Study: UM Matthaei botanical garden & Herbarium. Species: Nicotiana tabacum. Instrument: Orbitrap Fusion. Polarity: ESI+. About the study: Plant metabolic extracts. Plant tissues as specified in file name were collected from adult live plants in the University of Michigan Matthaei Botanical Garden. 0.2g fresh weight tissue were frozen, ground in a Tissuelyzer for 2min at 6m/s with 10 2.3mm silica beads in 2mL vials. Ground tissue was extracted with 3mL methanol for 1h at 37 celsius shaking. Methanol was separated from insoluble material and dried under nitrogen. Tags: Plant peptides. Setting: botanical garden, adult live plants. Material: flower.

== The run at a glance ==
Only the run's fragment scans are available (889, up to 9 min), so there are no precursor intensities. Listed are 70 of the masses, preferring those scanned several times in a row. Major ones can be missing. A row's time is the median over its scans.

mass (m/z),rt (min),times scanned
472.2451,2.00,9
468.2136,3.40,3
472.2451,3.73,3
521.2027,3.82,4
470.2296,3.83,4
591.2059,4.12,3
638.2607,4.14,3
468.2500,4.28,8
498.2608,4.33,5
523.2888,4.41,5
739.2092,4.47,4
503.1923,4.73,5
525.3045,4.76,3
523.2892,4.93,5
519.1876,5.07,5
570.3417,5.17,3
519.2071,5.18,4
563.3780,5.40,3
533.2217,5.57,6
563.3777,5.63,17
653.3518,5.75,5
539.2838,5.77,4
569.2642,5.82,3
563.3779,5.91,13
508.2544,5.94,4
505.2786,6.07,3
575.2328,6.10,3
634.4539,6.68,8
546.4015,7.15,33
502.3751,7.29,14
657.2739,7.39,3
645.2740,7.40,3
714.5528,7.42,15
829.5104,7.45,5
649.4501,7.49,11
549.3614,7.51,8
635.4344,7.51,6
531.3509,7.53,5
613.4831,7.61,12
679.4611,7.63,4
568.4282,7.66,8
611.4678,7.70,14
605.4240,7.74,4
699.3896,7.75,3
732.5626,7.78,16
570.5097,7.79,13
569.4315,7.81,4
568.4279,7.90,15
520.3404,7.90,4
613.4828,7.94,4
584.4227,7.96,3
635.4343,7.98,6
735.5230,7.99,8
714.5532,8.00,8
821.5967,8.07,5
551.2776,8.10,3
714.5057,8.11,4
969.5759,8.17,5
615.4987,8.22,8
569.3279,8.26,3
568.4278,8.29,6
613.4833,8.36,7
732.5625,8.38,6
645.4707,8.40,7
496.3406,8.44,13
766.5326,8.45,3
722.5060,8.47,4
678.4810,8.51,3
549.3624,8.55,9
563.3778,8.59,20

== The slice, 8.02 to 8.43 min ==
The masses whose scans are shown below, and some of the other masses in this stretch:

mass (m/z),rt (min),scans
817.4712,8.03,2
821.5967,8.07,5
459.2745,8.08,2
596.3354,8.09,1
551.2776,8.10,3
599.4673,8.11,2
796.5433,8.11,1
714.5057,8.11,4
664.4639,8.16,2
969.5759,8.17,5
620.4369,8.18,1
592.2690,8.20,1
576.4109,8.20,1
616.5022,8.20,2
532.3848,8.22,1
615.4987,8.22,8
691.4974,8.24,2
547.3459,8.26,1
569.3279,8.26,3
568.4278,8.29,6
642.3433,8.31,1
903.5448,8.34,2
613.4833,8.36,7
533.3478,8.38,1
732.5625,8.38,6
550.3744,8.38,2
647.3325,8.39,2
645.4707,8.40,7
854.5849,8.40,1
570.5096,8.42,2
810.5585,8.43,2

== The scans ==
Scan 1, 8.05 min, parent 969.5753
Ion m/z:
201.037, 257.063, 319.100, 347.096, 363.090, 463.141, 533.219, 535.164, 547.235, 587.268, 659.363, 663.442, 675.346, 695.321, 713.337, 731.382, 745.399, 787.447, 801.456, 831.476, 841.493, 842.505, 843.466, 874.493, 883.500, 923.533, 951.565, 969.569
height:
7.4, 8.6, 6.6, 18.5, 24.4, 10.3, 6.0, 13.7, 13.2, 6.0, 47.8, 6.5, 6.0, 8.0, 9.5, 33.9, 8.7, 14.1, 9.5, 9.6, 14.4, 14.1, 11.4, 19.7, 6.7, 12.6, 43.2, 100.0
Neutral losses: H2O to 951.565, C2H6O to 923.533. No confident formula. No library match.

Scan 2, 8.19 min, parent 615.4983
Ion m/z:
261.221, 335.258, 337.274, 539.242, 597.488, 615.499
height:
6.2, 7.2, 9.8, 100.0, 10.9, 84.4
Ion formula probably C39H67O5+. This scan alone may not settle the call. Some main peaks are unassigned, so the spectrum may be mixed.

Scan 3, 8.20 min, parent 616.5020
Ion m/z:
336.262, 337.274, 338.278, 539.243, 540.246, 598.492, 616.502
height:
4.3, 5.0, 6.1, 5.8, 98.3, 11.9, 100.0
Ion formula probably C39H67O5+. What was isolated is the M+1 isotope of that ion.

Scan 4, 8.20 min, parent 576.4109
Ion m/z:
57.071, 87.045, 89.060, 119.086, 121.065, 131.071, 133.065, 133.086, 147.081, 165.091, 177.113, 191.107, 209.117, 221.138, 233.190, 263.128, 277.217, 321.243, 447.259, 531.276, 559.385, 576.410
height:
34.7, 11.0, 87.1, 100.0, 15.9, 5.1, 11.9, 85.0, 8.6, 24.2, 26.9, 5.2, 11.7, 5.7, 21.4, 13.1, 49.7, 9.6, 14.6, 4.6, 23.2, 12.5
Tentatively Anapoe-X-114, CC(C)(C)CC(C)(C)c1ccc(OCCOCCOCCOCCOCCOCCOCCOCCO)cc1 (C30H54O9, [M+NH4]+).
Structure candidates for C30H54O9 [M+NH4]+, most likely first: 52% Anapoe-X-114, CC(C)(C)CC(C)(C)c1ccc(OCCOCCOCCOCCOCCOCCOCCOCCO)cc1; 11% CCCCCCCCc1ccc(OCCOCCOCCOCCOCCOCCOCCOCCO)cc1; 37% something else
Peaks: m/z 576.410 C30H58NO9+ precursor; m/z 559.385 C30H55O9+; m/z 447.259 C22H39O9+; m/z 277.217 C18H29O2+; m/z 263.128 C15H19O4+; m/z 233.190 C16H25O+; m/z 221.138 C10H21O5+; m/z 209.117 C12H17O3+; m/z 191.107 C12H15O2+; m/z 177.113 C8H17O4+; m/z 165.091 C10H13O2+; m/z 147.081 C10H11O+; m/z 133.086 C6H13O3+; m/z 133.065 C9H9O+; m/z 131.071 C6H11O3+; m/z 121.065 C8H9O+; m/z 119.086 C9H11+; m/z 89.060 C4H9O2+; m/z 87.045 C4H7O2+; m/z 57.071 C4H9+

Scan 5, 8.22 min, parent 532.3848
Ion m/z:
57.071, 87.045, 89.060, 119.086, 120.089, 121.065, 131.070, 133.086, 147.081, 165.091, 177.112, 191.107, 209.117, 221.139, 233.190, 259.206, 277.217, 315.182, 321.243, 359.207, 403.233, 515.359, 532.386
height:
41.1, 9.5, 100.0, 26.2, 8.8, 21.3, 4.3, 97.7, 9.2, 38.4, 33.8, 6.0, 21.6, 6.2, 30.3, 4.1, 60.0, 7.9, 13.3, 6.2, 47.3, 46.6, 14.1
Likely CC(C)(C)CC(C)(C)c1ccc(OCCOCCOCCOCCOCCOCCOCCO)cc1 (C28H50O8, [M+NH4]+). Likely class: Benzene and substituted derivatives.
Structure candidates for C28H50O8 [M+NH4]+, most likely first: 79% CC(C)(C)CC(C)(C)c1ccc(OCCOCCOCCOCCOCCOCCOCCO)cc1; 21% something else
Peaks: m/z 532.386 C28H54NO8+ precursor; m/z 515.359 C28H51O8+; m/z 403.233 C20H35O8+ (*c1ccc(OCCOCCOCCOCCOCCOCCOCCO)cc1); m/z 359.207 C18H31O7+; m/z 315.182 C16H27O6+; m/z 277.217 C18H29O2+ (*CCOCCOc1ccc(C(C)(C)CC(C)(C)C)cc1); m/z 259.206 C18H27O+; m/z 233.190 C16H25O+ (*CCOc1ccc(C(C)(C)CC(C)(C)C)cc1); m/z 209.117 C12H17O3+; m/z 191.107 C12H15O2+; m/z 165.091 C10H13O2+; m/z 147.081 C10H11O+; m/z 131.070 C6H11O3+; m/z 121.065 C8H9O+; m/z 119.086 C9H11+; m/z 87.045 C4H7O2+; m/z 57.071 C4H9+ (*C(C)(C)C)

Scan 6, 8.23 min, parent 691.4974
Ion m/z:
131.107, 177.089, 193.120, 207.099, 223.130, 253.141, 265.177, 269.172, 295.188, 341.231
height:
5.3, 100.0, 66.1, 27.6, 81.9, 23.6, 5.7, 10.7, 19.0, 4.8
Small ions: 131.107 C7H15O2+. No confident formula. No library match.

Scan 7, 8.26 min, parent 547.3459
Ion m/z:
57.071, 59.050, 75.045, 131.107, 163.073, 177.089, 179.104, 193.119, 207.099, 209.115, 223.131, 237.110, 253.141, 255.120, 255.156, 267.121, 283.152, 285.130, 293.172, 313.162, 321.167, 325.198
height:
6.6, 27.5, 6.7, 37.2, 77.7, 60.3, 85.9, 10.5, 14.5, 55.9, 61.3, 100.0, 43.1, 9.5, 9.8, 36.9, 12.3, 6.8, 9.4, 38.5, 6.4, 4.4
Small ions: 131.107 C7H15O2+, 75.045 C3H7O2+, 59.050 C3H7O+. No confident formula. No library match.

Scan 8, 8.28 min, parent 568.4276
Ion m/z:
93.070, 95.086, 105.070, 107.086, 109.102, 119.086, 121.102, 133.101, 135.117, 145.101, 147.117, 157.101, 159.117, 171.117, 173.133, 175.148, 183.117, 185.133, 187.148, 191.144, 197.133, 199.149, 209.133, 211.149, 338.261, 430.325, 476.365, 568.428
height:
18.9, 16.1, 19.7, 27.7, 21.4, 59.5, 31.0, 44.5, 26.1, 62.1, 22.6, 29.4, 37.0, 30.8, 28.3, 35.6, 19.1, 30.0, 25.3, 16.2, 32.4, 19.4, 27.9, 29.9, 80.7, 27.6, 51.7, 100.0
Small ions: 173.133 C13H17+, 171.117 C13H15+, 159.117 C12H15+, 157.101 C12H13+, 147.117 C11H15+, 145.101 C11H13+, 135.117 C10H15+, 133.101 C10H13+, 121.102 C9H13+, 119.086 C9H11+, 109.102 C8H13+, 107.086 C8H11+, 105.070 C8H9+, 95.086 C7H11+, 93.070 C7H9+. Ranked ion formulas (unconfirmed): C38H54N3O+ 0.18. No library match.

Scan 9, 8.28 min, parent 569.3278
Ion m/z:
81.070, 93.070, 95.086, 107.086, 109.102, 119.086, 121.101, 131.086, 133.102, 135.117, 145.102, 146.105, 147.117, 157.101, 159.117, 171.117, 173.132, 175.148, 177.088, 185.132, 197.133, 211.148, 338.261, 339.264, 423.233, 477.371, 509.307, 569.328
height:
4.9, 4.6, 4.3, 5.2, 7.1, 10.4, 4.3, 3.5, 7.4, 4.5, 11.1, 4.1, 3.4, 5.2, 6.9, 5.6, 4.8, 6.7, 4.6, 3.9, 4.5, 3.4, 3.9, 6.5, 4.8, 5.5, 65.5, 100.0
Neutral losses: C2H4O2 to 509.307. Small ions: 173.132 C13H17+, 171.117 C13H15+, 159.117 C12H15+, 157.101 C12H13+, 147.117 C11H15+, 145.102 C11H13+, 135.117 C10H15+, 133.102 C10H13+, 131.086 C10H11+, 121.101 C9H13+, 119.086 C9H11+, 109.102 C8H13+, 107.086 C8H11+, 95.086 C7H11+, 93.070 C7H9+, 81.070 C6H9+. No confident formula. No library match.

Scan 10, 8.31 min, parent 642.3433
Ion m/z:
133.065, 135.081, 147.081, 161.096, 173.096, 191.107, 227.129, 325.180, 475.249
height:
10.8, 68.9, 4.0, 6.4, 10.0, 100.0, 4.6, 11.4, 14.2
Likely CC(C)(c1ccc(OCC(O)COc2ccc(C(C)(C)c3ccc(OCC4CO4)cc3)cc2)cc1)c1ccc(OCC2CO2)cc1 (C39H44O7, [M+NH4]+). Likely class: Benzene and substituted derivatives.
Structure candidates for C39H44O7 [M+NH4]+, most likely first: 70% CC(C)(c1ccc(OCC(O)COc2ccc(C(C)(C)c3ccc(OCC4CO4)cc3)cc2)cc1)c1ccc(OCC2CO2)cc1; 30% something else
Peaks: m/z 475.249 C30H35O5+; m/z 325.180 C21H25O3+; m/z 227.129 C12H19O4+; m/z 191.107 C12H15O2+ (*C(C)(C)c1ccc(OCC2CO2)cc1); m/z 173.096 C12H13O+; m/z 161.096 C11H13O+; m/z 147.081 C10H11O+; m/z 135.081 C9H11O+; m/z 133.065 C9H9O+

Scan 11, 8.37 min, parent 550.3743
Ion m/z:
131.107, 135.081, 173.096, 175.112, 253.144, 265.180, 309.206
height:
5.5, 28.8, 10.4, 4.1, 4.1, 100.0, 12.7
Tentatively CCCCOCCOCC(O)COc1ccc(C(C)(C)c2ccc(OCC(O)COCCCC)cc2)cc1 (C31H48O7, [M+NH4]+). Likely class: Benzene and substituted derivatives.
Structure candidates for C31H48O7 [M+NH4]+, most likely first: 65% CCCCOCCOCC(O)COc1ccc(C(C)(C)c2ccc(OCC(O)COCCCC)cc2)cc1; 3% CC(C)COCCOCC(O)COc1ccc(C(C)(C)c2ccc(OCC(O)COCC(C)C)cc2)cc1 (in silico); 32% something else
Peaks: m/z 309.206 C18H29O4+; m/z 265.180 C16H25O3+; m/z 253.144 C14H21O4+; m/z 175.112 C12H15O+; m/z 173.096 C12H13O+; m/z 135.081 C9H11O+; m/z 131.107 C7H15O2+

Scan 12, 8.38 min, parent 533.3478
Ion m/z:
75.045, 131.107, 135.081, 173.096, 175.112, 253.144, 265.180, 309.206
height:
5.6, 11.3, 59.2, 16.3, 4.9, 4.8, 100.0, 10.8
Appears at about the same time as scan 11, and the two masses fit one molecule, C31H48O7, as [M+NH4]+ there and [M+H]+ here. Likely CCCCOCCOCC(O)COc1ccc(C(C)(C)c2ccc(OCC(O)COCCCC)cc2)cc1 (C31H48O7, [M+H]+). Likely class: Benzene and substituted derivatives.
Structure candidates for C31H48O7 [M+H]+, most likely first: 74% CCCCOCCOCC(O)COc1ccc(C(C)(C)c2ccc(OCC(O)COCCCC)cc2)cc1; 26% something else
Peaks: m/z 309.206 C18H29O4+ (*C(C)(C)c1ccc(OCC(O)COCCOCCCC)cc1); m/z 265.180 C16H25O3+ (*C(C)(C)c1ccc(OCC(O)COCCCC)cc1); m/z 253.144 C14H21O4+; m/z 175.112 C12H15O+; m/z 173.096 C12H13O+; m/z 135.081 C9H11O+; m/z 131.107 C7H15O2+; m/z 75.045 C3H7O2+

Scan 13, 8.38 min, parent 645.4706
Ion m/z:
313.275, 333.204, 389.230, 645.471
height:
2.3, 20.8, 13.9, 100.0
Ion formula probably C37H66NaO7+.
Peaks: m/z 645.471 C37H66NaO7+ precursor; m/z 389.230 C21H34NaO5+; m/z 333.204 C18H30NaO4+; m/z 313.275 C19H37O3+

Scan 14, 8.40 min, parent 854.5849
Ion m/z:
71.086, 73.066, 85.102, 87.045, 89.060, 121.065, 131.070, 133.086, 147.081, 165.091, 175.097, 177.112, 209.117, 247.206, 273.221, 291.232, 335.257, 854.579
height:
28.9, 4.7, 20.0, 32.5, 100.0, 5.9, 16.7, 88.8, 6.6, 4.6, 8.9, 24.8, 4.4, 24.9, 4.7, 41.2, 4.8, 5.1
Tentatively CCCCCCCCCc1ccc(OCCOCCOCCOCCOCCOCCOCCOCCOCCOCCOCCOCCOCCOCCO)cc1 or a related isomer (C43H80O15, [M+NH4]+). Likely class: Phenol ethers.
Structure candidates for C43H80O15 [M+NH4]+, most likely first: 33% CCCCCCCCCc1ccc(OCCOCCOCCOCCOCCOCCOCCOCCOCCOCCOCCOCCOCCOCCO)cc1; 6% CCC(C)CCC(CC)c1ccc(OCCOCCOCCOCCOCCOCCOCCOCCOCCOCCOCCOCCOCCOCCO)cc1; 4% CCCCCCC(C)(C)c1ccc(OCCOCCOCCOCCOCCOCCOCCOCCOCCOCCOCCOCCOCCOCCO)cc1; 57% something else
Peaks: m/z 854.579 C43H84NO15+ precursor; m/z 291.232 C19H31O2+; m/z 273.221 C19H29O+; m/z 247.206 C17H27O+; m/z 209.117 C12H17O3+; m/z 177.112 C8H17O4+; m/z 175.097 C8H15O4+; m/z 165.091 C10H13O2+; m/z 147.081 C10H11O+; m/z 133.086 C6H13O3+; m/z 131.070 C6H11O3+; m/z 121.065 C8H9O+; m/z 89.060 C4H9O2+; m/z 87.045 C4H7O2+; m/z 85.102 C6H13+; m/z 73.066 C4H9O+; m/z 71.086 C5H11+

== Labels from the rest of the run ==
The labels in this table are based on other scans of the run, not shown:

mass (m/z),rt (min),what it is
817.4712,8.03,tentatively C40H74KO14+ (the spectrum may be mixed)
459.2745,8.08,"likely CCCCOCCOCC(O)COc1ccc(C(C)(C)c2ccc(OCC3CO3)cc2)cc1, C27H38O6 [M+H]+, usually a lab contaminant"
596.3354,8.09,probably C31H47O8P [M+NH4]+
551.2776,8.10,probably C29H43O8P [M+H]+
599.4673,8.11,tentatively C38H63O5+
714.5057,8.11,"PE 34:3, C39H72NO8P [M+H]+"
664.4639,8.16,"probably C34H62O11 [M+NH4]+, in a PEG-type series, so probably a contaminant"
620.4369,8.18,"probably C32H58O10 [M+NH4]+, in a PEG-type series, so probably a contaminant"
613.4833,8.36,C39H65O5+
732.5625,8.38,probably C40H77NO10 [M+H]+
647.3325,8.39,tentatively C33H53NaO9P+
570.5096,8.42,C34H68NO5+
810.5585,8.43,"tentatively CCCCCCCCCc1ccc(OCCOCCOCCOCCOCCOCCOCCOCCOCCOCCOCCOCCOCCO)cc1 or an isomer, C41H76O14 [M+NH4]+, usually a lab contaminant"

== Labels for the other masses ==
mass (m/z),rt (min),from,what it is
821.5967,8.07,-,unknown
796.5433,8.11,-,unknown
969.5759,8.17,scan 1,unknown
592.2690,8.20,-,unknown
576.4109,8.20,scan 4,"tentatively Anapoe-X-114, C30H54O9 [M+NH4]+, usually a lab contaminant"
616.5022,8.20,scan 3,perhaps an isotope peak of C39H67O5+
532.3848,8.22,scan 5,"likely CC(C)(C)CC(C)(C)c1ccc(OCCOCCOCCOCCOCCOCCOCCO)cc1, C28H50O8 [M+NH4]+, usually a lab contaminant"
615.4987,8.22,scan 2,tentatively C39H67O5+ (the spectrum may be mixed)
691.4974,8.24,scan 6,unknown
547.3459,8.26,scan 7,unknown
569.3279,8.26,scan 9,unknown
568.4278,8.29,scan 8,unknown
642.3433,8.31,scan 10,"likely CC(C)(c1ccc(OCC(O)COc2ccc(C(C)(C)c3ccc(OCC4CO4)cc3)cc2)cc1)c1ccc(OCC2CO2)cc1, C39H44O7 [M+NH4]+, usually a lab contaminant"
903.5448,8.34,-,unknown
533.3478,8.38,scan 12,"likely CCCCOCCOCC(O)COc1ccc(C(C)(C)c2ccc(OCC(O)COCCCC)cc2)cc1, C31H48O7 [M+H]+, usually a lab contaminant"
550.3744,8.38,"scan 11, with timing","probably [M+NH4]+ of the molecule that gives 533.3478 (C31H48O7), usually a lab contaminant"
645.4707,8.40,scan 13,tentatively C37H66NaO7+
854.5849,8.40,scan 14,"tentatively CCCCCCCCCc1ccc(OCCOCCOCCOCCOCCOCCOCCOCCOCCOCCOCCOCCOCCOCCO)cc1 or an isomer, C43H80O15 [M+NH4]+, usually a lab contaminant"

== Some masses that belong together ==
- At 8.38 min, 2 masses probably come from one molecule, likely CCCCOCCOCC(O)COc1ccc(C(C)(C)c2ccc(OCC(O)COCCCC)cc2)cc1 (C31H48O7), usually a lab contaminant: 533.3478 [M+H]+ and 550.3744 [M+NH4]+.